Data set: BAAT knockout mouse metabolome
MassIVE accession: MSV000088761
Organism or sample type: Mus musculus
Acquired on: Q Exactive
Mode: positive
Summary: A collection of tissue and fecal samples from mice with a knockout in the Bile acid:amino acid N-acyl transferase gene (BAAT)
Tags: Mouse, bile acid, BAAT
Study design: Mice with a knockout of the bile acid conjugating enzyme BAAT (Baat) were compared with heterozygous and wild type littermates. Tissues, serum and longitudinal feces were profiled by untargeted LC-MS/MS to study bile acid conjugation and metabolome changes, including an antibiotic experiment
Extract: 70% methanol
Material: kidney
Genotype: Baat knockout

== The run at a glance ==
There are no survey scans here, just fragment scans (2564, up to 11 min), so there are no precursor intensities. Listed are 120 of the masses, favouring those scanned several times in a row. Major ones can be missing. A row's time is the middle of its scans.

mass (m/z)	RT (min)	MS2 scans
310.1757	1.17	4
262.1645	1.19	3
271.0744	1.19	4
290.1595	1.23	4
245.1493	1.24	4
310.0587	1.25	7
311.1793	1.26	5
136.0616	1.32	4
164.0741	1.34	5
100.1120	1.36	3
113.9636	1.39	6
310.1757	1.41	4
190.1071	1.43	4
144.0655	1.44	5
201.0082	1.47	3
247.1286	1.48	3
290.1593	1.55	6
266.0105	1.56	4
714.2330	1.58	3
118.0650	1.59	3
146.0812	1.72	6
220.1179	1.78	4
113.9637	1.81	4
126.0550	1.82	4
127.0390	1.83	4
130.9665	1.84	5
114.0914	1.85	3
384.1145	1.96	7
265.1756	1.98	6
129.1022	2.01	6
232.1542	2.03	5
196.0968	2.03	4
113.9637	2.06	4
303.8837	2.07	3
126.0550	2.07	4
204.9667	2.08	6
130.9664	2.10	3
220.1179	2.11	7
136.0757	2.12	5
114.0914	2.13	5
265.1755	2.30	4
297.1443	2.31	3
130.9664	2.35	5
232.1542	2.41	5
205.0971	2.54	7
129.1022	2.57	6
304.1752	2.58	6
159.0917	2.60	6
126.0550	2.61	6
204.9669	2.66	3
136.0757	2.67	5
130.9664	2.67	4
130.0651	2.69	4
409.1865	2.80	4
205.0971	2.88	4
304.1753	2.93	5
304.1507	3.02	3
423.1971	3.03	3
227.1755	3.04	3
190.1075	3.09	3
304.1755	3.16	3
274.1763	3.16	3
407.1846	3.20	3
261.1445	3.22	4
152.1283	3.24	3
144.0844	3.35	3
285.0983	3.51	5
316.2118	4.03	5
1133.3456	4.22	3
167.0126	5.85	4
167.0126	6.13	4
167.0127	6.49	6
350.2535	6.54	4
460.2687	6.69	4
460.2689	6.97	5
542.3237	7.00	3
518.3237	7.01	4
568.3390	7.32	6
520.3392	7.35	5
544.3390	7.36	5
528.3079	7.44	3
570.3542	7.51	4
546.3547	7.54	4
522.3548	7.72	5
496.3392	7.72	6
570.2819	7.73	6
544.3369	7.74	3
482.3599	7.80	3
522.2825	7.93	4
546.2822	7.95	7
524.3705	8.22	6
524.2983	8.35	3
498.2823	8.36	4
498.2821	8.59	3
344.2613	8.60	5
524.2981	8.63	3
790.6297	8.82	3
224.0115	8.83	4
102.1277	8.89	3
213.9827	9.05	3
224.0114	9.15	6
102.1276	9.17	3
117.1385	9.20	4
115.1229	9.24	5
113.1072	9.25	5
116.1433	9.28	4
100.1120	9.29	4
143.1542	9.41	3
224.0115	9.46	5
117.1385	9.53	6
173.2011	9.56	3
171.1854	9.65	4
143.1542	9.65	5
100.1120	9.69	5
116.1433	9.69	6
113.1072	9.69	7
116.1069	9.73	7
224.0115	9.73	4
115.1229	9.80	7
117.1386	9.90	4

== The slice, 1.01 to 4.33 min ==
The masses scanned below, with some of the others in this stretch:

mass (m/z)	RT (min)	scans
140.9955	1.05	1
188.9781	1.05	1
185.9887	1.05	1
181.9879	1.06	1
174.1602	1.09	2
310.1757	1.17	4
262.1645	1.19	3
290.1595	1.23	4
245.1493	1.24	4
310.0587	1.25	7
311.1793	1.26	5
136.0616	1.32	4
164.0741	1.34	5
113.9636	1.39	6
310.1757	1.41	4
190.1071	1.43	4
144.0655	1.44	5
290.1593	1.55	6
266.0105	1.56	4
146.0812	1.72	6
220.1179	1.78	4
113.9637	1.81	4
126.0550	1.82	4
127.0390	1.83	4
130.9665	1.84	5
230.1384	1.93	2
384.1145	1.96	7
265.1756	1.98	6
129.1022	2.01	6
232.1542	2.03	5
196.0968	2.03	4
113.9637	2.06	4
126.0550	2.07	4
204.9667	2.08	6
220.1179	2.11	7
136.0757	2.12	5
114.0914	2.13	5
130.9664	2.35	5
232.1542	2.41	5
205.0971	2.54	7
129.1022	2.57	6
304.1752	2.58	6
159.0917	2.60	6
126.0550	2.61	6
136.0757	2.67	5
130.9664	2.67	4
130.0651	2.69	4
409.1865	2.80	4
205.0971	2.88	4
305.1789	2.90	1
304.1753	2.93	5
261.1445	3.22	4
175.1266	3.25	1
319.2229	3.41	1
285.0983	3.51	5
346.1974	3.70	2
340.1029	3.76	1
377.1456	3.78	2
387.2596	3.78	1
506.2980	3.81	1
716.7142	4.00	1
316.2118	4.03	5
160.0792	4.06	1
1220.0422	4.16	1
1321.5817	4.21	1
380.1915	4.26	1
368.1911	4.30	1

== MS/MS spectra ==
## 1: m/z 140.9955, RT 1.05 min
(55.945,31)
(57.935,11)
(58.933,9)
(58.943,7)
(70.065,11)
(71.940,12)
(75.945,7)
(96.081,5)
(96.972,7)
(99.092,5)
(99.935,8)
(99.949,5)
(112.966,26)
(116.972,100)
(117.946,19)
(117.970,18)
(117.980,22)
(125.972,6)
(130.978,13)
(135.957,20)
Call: Reads as inorganic or metal-containing ion. Confidence 0.80.

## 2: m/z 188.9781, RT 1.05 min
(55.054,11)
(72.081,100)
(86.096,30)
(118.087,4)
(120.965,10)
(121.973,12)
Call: No confident formula. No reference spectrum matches.

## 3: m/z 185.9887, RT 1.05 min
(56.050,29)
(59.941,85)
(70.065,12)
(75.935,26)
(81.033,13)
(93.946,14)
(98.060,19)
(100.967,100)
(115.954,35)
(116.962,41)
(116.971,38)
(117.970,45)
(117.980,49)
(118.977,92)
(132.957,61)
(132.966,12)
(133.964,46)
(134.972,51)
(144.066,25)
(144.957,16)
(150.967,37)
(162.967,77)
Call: Reads as inorganic or metal-containing ion. Confidence 0.80.

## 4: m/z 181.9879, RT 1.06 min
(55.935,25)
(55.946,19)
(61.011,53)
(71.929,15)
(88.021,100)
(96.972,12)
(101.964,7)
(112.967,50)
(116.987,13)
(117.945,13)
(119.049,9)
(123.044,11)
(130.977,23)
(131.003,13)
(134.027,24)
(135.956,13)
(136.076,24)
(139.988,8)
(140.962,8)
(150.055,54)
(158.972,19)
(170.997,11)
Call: Reads as inorganic or metal-containing ion. Confidence 0.80.

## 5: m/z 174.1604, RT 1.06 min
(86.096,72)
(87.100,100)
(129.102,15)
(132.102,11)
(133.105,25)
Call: Ion formula C8H20N3O+; adduct and structure open. Some main peaks are unassigned, so the spectrum may be mixed.

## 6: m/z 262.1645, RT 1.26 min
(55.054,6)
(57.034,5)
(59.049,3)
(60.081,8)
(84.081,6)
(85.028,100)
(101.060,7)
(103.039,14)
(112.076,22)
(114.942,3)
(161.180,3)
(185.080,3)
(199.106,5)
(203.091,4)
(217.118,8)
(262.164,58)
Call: Fragments are those of a acylcarnitine. Mass fits CAR 5:0;O, C12H23NO5, as [M+H]+. Only the carbons, unsaturation and extra oxygens of the chain are known.
Annotated peaks:
262.164: precursor
203.091: C9H15O5+ (C3H9N lost)
112.076: C6H10NO+ (C6H14O4 lost)
103.039: C4H7O3+ (C8H17NO2 lost)
101.060: C5H9O2+ (C7H15NO3 lost)
85.028: C4H5O2+ (C8H19NO3 lost)
84.081: C5H10N+ (C7H14O5 lost)
60.081: C3H10N+
57.034: C3H5O+
55.054: C4H7+

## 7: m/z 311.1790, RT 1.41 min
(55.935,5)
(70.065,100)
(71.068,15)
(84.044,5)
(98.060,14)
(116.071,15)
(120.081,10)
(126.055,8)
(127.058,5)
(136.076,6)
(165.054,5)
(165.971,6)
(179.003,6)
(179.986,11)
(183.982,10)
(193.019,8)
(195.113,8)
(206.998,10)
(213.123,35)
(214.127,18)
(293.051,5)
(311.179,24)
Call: [M+H]+ of C15H23N3O4; probably Pro-Pro-Pro, O=C(O)C1CCCN1C(=O)C1CCCN1C(=O)C1CCCN1 or a near isomer. The selected precursor is its M+1 isotope peak. Confidence 0.70.

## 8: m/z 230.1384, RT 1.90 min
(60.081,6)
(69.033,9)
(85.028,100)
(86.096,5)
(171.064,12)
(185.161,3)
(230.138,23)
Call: Lipid: CAR 4:1 (C11H19NO4, [M+H]+).
Annotated peaks:
230.138: precursor
171.064: C8H11O4+ (C3H9N lost)
86.096: C5H12N+ (C6H8O4 lost)
85.028: C4H5O2+ (C7H15NO2 lost)
69.033: C4H5O+ (C7H15NO3 lost)
60.081: C3H10N+ (C8H10O4 lost)

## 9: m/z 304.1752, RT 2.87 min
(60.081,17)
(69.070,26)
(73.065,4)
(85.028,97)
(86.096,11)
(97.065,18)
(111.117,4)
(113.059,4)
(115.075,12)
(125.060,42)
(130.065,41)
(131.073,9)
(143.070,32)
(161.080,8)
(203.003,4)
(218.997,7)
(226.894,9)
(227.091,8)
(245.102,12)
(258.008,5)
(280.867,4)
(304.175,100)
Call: [M+H]+ of CAR 7:1;O2, C14H25NO6 (rule-based lipid annotation).
Annotated peaks:
304.175: precursor
245.102: C11H17O6+ (C3H9N lost)
227.091: C11H15O5+
161.080: C7H13O4+ (C7H13NO2 lost)
143.070: C7H11O3+ (C7H15NO3 lost)
130.065: C9H8N+
125.060: C7H9O2+ (C7H17NO4 lost)
115.075: C6H11O2+ (C8H15NO4 lost)
113.059: C6H9O2+ (C8H17NO4 lost)
97.065: C6H9O+
86.096: C5H12N+
85.028: C4H5O2+
69.070: C5H9+
60.081: C3H10N+

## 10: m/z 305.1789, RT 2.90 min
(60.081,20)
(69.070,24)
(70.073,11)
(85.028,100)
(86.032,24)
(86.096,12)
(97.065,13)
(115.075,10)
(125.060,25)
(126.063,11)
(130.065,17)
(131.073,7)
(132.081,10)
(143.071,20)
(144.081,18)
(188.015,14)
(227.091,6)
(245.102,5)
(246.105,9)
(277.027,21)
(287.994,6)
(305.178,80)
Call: C15H22N5O2+; most likely C15H21N5O2 as [M+H]+. No structure assigned. The selected precursor is its M+1 isotope peak. Confidence 0.83.

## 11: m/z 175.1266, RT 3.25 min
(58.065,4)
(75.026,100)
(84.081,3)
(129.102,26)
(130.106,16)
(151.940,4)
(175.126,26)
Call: C8H19N2S+; most likely C8H18N2S as [M+H]+. No structure assigned. A better scan would help confirm this. Confidence 0.88.
Annotated peaks:
175.126: precursor
75.026: C3H7S+ (C5H12N2 lost)

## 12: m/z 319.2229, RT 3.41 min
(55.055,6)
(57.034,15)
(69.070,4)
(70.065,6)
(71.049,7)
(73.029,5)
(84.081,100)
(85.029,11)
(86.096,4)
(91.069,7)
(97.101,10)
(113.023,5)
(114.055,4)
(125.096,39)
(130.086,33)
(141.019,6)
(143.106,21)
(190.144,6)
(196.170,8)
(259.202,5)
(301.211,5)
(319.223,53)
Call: Best ion formula, uncertain: C15H31N2O5+. The call may need more than this one scan. Confidence 0.72.
Annotated peaks:
319.223: precursor
301.211: C15H29N2O4+ (H2O lost)
259.202: C13H27N2O3+ (C2H4O2 lost)
196.170: C12H22NO+ (C3H9NO4 lost)
190.144: C9H20NO3+ (C6H11NO2 lost)
143.106: C8H15O2+ (C7H16N2O3 lost)
141.019: C6H5O4+
130.086: C6H12NO2+ (C9H19NO3 lost)
125.096: C8H13O+ (C7H18N2O4 lost)
114.055: C5H8NO2+
113.023: C5H5O3+
97.101: C7H13+
85.029: C4H5O2+
84.081: C5H10N+
73.029: C3H5O2+
71.049: C4H7O+
70.065: C4H8N+
69.070: C5H9+
57.034: C3H5O+
55.055: C4H7+

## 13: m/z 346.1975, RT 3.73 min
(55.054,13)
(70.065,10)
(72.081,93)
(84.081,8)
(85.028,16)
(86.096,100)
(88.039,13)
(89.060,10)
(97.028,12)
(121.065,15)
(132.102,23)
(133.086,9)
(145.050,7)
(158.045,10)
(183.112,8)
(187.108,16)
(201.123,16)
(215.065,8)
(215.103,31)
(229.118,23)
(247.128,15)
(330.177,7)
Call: C15H28N3O6+; most likely C15H27N3O6 as [M+H]+. No structure assigned. Confidence 0.92. Likely class: Polypeptides.
Annotated peaks:
247.128: C10H19N2O5+ (C5H9NO lost)
229.118: C10H17N2O4+ (C5H11NO2 lost)
215.103: C9H15N2O4+ (C6H13NO2 lost)
201.123: C9H17N2O3+ (C6H11NO3 lost)
187.108: C8H15N2O3+ (C7H13NO3 lost)
183.112: C9H15N2O2+ (C6H13NO4 lost)
158.045: C6H8NO4+ (C9H20N2O2 lost)
145.050: C6H9O4+
133.086: C6H13O3+
132.102: C6H14NO2+
121.065: C8H9O+
97.028: C5H5O2+
89.060: C4H9O2+
88.039: C3H6NO2+
86.096: C5H12N+
85.028: C4H5O2+
84.081: C5H10N+
72.081: C4H10N+
70.065: C4H8N+
55.054: C4H7+
Candidates for C15H27N3O6 [M+H]+, with the chance of each:
Ile-Asp-Val, CCC(C)C(N)C(=O)NC(CC(=O)O)C(=O)NC(C(=O)O)C(C)C: 0.48
Leu-Asp-Val, CC(C)CC(N)C(=O)NC(CC(=O)O)C(=O)NC(C(=O)O)C(C)C: 0.17
none of these: 0.35

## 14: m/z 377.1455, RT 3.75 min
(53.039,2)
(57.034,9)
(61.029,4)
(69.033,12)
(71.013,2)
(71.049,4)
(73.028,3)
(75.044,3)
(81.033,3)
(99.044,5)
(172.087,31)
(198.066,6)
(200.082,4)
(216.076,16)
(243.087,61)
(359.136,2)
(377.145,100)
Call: [M+H]+, C17H20N4O6, Cc1cc2nc3c(=O)[nH]c(=O)nc-3n(CC(O)C(O)C(O)CO)c2cc1C, Riboflavin [level 2] Stereochemistry is not determined.
Annotated peaks:
377.145: precursor
359.136: C17H19N4O5+ (H2O lost)
243.087: C12H11N4O2+ (*n1c2nc(=O)[nH]c(=O)c-2nc2cc(C)c(C)cc21)
216.076: C11H10N3O2+ (C6H11NO4 lost)
200.082: C11H10N3O+ (C6H11NO5 lost)
198.066: C11H8N3O+ (C6H13NO5 lost)
172.087: C10H10N3+
99.044: C5H7O2+
81.033: C5H5O+
75.044: C3H7O2+
73.028: C3H5O2+
71.049: C4H7O+
71.013: C3H3O2+
69.033: C4H5O+
61.029: C2H5O2+
57.034: C3H5O+
53.039: C4H5+

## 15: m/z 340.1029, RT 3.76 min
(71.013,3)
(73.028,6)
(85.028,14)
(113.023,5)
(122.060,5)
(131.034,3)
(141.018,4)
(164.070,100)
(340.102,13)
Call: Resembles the [M+H]+ spectrum of Acetaminophen glucuronide (CC(=O)Nc1ccc(OC2OC(C(=O)O)C(O)C(O)C2O)cc1, m/z 328.1027); the precursor differs by +C. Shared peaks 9, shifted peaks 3. Ion C15H18NO8+, neutral C15H17NO8. The link is tentative.
Annotated peaks:
340.102: precursor
164.070: C9H10NO2+ (C6H8O6 lost)
141.018: C6H5O4+ (C9H13NO4 lost)
122.060: C7H8NO+
113.023: C5H5O3+
85.028: C4H5O2+
73.028: C3H5O2+
71.013: C3H3O2+

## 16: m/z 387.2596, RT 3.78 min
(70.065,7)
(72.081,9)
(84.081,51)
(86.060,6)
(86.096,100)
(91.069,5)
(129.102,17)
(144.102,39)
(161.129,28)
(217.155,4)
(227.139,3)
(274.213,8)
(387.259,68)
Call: C18H35N4O5+; most likely C18H34N4O5 as [M+H]+. No structure assigned. Confidence 0.95.
Annotated peaks:
387.259: precursor
274.213: C13H28N3O3+ (C5H7NO2 lost)
161.129: C7H17N2O2+
144.102: C7H14NO2+
129.102: C6H13N2O+
86.096: C5H12N+
86.060: C4H8NO+
84.081: C5H10N+
72.081: C4H10N+
70.065: C4H8N+
Candidates for C18H34N4O5 [M+H]+, with the chance of each:
COC(=O)C(CCCCN)NC(=O)C(CC(C)C)NC(=O)C(C)NC(C)=O (in silico): 0.10
none of these: 0.90

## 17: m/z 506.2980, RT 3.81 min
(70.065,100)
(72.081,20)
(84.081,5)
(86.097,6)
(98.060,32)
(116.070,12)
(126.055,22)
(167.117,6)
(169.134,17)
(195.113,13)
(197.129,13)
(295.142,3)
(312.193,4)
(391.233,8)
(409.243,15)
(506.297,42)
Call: C25H40N5O6+; most likely C25H39N5O6 as [M+H]+. No structure assigned. Confidence 0.92.
Annotated peaks:
506.297: precursor
409.243: C20H33N4O5+ (C5H7NO lost)
391.233: C20H31N4O4+ (C5H9NO2 lost)
197.129: C10H17N2O2+
195.113: C10H15N2O2+
169.134: C9H17N2O+
167.117: C9H15N2O+
126.055: C6H8NO2+
116.070: C5H10NO2+
98.060: C5H8NO+
86.097: C5H12N+
84.081: C5H10N+
72.081: C4H10N+
70.065: C4H8N+
Candidates for C25H39N5O6 [M+H]+, with the chance of each:
CC(C)C(NC(=O)C1CCCN1C(=O)C1CCCN1C(=O)C1CCCN1)C(=O)N1CCCC1C(=O)O (in silico): 0.16
CC(C)C(NC(=O)C1CCCN1C(=O)C1CCCN1)C(=O)N1CCCC1C(=O)N1CCCC1C(=O)O (in silico): 0.06
none of these: 0.78

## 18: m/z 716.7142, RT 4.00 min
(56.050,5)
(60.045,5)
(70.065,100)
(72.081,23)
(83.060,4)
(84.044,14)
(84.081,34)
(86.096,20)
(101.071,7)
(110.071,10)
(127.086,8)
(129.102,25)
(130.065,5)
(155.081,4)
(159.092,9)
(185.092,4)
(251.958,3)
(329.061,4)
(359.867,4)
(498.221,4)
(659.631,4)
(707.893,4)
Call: Small ions: 159.092 C10H11N2+, 129.102 C6H13N2O+, 127.086 C6H11N2O+, 110.071 C5H8N3+, 101.071 C4H9N2O+, 86.096 C5H12N+, 84.081 C5H10N+, 84.044 C4H6NO+, 72.081 C4H10N+, 70.065 C4H8N+, 60.045 C2H6NO+. Often a marker: 86.096 (leucine or isoleucine immonium), 84.081 (lysine or pipecolate immonium), 70.065 (proline immonium); isomers are possible. No confident formula. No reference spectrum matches.

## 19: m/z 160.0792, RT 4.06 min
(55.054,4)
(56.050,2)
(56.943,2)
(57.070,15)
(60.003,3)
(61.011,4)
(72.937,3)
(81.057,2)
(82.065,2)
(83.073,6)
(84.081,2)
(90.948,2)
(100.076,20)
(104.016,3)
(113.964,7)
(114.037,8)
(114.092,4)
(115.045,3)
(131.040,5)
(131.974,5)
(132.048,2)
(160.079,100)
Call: Losses from the precursor: C2H6O to 114.037, C4H8 to 104.016. Small ions: 114.092 C6H12NO+, 100.076 C5H10NO+, 84.081 C5H10N+, 82.065 C5H8N+, 57.070 C4H9+, 56.050 C3H6N+, 55.054 C4H7+. Candidate ion formulas, none certain: C7H14NOS+, score 0.43. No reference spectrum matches.

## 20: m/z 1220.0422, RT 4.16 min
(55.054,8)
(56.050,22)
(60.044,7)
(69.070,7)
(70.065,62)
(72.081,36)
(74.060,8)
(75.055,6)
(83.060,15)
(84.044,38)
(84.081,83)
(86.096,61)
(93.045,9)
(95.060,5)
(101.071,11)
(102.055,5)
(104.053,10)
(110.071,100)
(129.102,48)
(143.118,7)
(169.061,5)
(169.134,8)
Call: Small ions: 169.134 C9H17N2O+, 143.118 C7H15N2O+, 129.102 C6H13N2O+, 110.071 C5H8N3+, 102.055 C4H8NO2+, 101.071 C4H9N2O+, 93.045 C5H5N2+, 86.096 C5H12N+, 84.081 C5H10N+, 84.044 C4H6NO+, 83.060 C4H7N2+, 75.055 C2H7N2O+, 74.060 C3H8NO+, 72.081 C4H10N+, 70.065 C4H8N+, 69.070 C5H9+, 60.044 C2H6NO+, 56.050 C3H6N+, 55.054 C4H7+. Often a marker: 110.071 (histidine immonium), 86.096 (leucine or isoleucine immonium), 84.081 (lysine or pipecolate immonium); isomers are possible. No confident formula. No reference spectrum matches.

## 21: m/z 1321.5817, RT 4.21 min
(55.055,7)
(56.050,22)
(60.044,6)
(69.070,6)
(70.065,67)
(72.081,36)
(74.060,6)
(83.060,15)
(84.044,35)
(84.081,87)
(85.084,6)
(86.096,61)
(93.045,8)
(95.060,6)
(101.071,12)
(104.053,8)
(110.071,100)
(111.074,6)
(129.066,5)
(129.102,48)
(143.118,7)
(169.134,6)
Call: Small ions: 169.134 C9H17N2O+, 143.118 C7H15N2O+, 129.102 C6H13N2O+, 129.066 C5H9N2O2+, 110.071 C5H8N3+, 101.071 C4H9N2O+, 95.060 C5H7N2+, 93.045 C5H5N2+, 86.096 C5H12N+, 84.081 C5H10N+, 84.044 C4H6NO+, 83.060 C4H7N2+, 74.060 C3H8NO+, 72.081 C4H10N+, 70.065 C4H8N+, 69.070 C5H9+, 60.044 C2H6NO+, 56.050 C3H6N+, 55.055 C4H7+. Often a marker: 110.071 (histidine immonium), 86.096 (leucine or isoleucine immonium), 84.081 (lysine or pipecolate immonium); isomers are possible. No confident formula. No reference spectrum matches.

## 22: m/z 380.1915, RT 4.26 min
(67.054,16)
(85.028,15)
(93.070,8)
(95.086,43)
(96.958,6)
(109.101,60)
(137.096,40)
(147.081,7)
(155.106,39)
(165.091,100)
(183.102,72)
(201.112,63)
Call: C16H30NO9+; most likely C16H26O9 as [M+NH4]+. No structure assigned. Confidence 0.98.
Annotated peaks:
201.112: C10H17O4+ (C6H13NO5 lost)
183.102: C10H15O3+ (C6H15NO6 lost)
165.091: C10H13O2+
155.106: C9H15O2+
137.096: C9H13O+
109.101: C8H13+
95.086: C7H11+
93.070: C7H9+
85.028: C4H5O2+
67.054: C5H7+

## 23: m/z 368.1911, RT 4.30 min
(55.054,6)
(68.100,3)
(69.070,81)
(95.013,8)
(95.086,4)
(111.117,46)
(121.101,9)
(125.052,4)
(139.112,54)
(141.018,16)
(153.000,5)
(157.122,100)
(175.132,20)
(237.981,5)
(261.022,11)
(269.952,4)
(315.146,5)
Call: C15H30NO9+; most likely C15H26O9 as [M+NH4]+. No structure assigned. Confidence 0.98.
Annotated peaks:
175.132: C9H19O3+ (C6H11NO6 lost)
157.122: C9H17O2+
141.018: C6H5O4+
139.112: C9H15O+
121.101: C9H13+
111.117: C8H15+
95.013: C5H3O2+
69.070: C5H9+
55.054: C4H7+

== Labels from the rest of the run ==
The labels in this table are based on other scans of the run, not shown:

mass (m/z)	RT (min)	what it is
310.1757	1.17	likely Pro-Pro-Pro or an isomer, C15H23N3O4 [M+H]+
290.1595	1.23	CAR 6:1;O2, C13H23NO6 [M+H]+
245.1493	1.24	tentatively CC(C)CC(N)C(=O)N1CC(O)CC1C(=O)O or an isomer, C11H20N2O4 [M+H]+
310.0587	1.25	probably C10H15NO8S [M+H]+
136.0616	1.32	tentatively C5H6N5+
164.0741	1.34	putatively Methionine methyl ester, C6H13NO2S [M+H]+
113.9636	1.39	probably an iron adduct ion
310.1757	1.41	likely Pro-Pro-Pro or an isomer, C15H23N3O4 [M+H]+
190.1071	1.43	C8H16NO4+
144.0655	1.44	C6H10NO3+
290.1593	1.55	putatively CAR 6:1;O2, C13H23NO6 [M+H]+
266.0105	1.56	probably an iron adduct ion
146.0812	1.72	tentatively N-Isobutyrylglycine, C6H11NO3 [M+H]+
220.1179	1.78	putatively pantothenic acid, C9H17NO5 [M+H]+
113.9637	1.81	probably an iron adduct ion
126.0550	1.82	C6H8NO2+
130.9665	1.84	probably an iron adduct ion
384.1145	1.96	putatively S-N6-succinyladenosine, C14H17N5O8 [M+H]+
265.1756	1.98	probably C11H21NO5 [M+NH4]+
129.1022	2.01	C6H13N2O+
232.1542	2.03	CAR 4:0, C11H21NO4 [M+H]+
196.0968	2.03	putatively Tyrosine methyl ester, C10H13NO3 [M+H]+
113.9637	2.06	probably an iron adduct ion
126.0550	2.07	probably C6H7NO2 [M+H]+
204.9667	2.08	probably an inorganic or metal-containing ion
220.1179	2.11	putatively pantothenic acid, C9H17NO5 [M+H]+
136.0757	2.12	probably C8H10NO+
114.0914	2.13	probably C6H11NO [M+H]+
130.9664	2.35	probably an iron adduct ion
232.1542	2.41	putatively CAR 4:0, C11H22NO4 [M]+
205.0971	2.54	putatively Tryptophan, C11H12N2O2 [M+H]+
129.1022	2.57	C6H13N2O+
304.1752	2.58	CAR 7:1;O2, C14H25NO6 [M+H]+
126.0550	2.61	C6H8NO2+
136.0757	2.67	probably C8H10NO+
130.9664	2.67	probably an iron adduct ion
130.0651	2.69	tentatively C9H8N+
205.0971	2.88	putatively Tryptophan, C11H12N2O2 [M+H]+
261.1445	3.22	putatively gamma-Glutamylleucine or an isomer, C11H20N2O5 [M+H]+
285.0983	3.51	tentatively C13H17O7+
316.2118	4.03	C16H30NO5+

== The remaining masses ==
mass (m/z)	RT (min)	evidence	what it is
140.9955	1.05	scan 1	probably an inorganic or metal-containing ion
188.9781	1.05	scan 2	unassigned
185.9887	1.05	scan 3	probably an inorganic or metal-containing ion
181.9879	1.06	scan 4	probably an inorganic or metal-containing ion
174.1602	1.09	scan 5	probably C8H20N3O+ (the spectrum may be mixed)
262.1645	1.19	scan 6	CAR 5:0;O, C12H23NO5 [M+H]+
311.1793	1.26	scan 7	perhaps an isotope peak of C15H24N3O4+
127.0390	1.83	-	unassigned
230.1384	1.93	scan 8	CAR 4:1, C11H19NO4 [M+H]+
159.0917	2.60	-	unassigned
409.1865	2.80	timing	probably [2M+H]+ of the molecule that gives 205.0971 (putatively Tryptophan)
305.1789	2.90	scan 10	perhaps an isotope peak of C15H22N5O2+
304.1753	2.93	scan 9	CAR 7:1;O2, C14H25NO6 [M+H]+
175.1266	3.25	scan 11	probably C8H18N2S [M+H]+
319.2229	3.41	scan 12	tentatively C15H31N2O5+
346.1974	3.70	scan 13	probably C15H27N3O6 [M+H]+
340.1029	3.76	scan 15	probably C15H17NO8 [M+H]+
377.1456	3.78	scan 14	putatively Riboflavin, C17H20N4O6 [M+H]+
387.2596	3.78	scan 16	probably C18H34N4O5 [M+H]+
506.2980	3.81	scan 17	probably C25H39N5O6 [M+H]+
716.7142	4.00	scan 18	unassigned
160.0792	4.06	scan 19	unassigned
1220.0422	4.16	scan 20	unassigned
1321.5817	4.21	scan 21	unassigned
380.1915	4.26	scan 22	probably C16H26O9 [M+NH4]+
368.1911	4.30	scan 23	probably C15H26O9 [M+NH4]+

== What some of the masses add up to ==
- At 2.88 min, 2 masses probably come from one molecule, putatively Tryptophan (C11H12N2O2): 205.0971 [M+H]+ and 409.1865 [2M+H]+.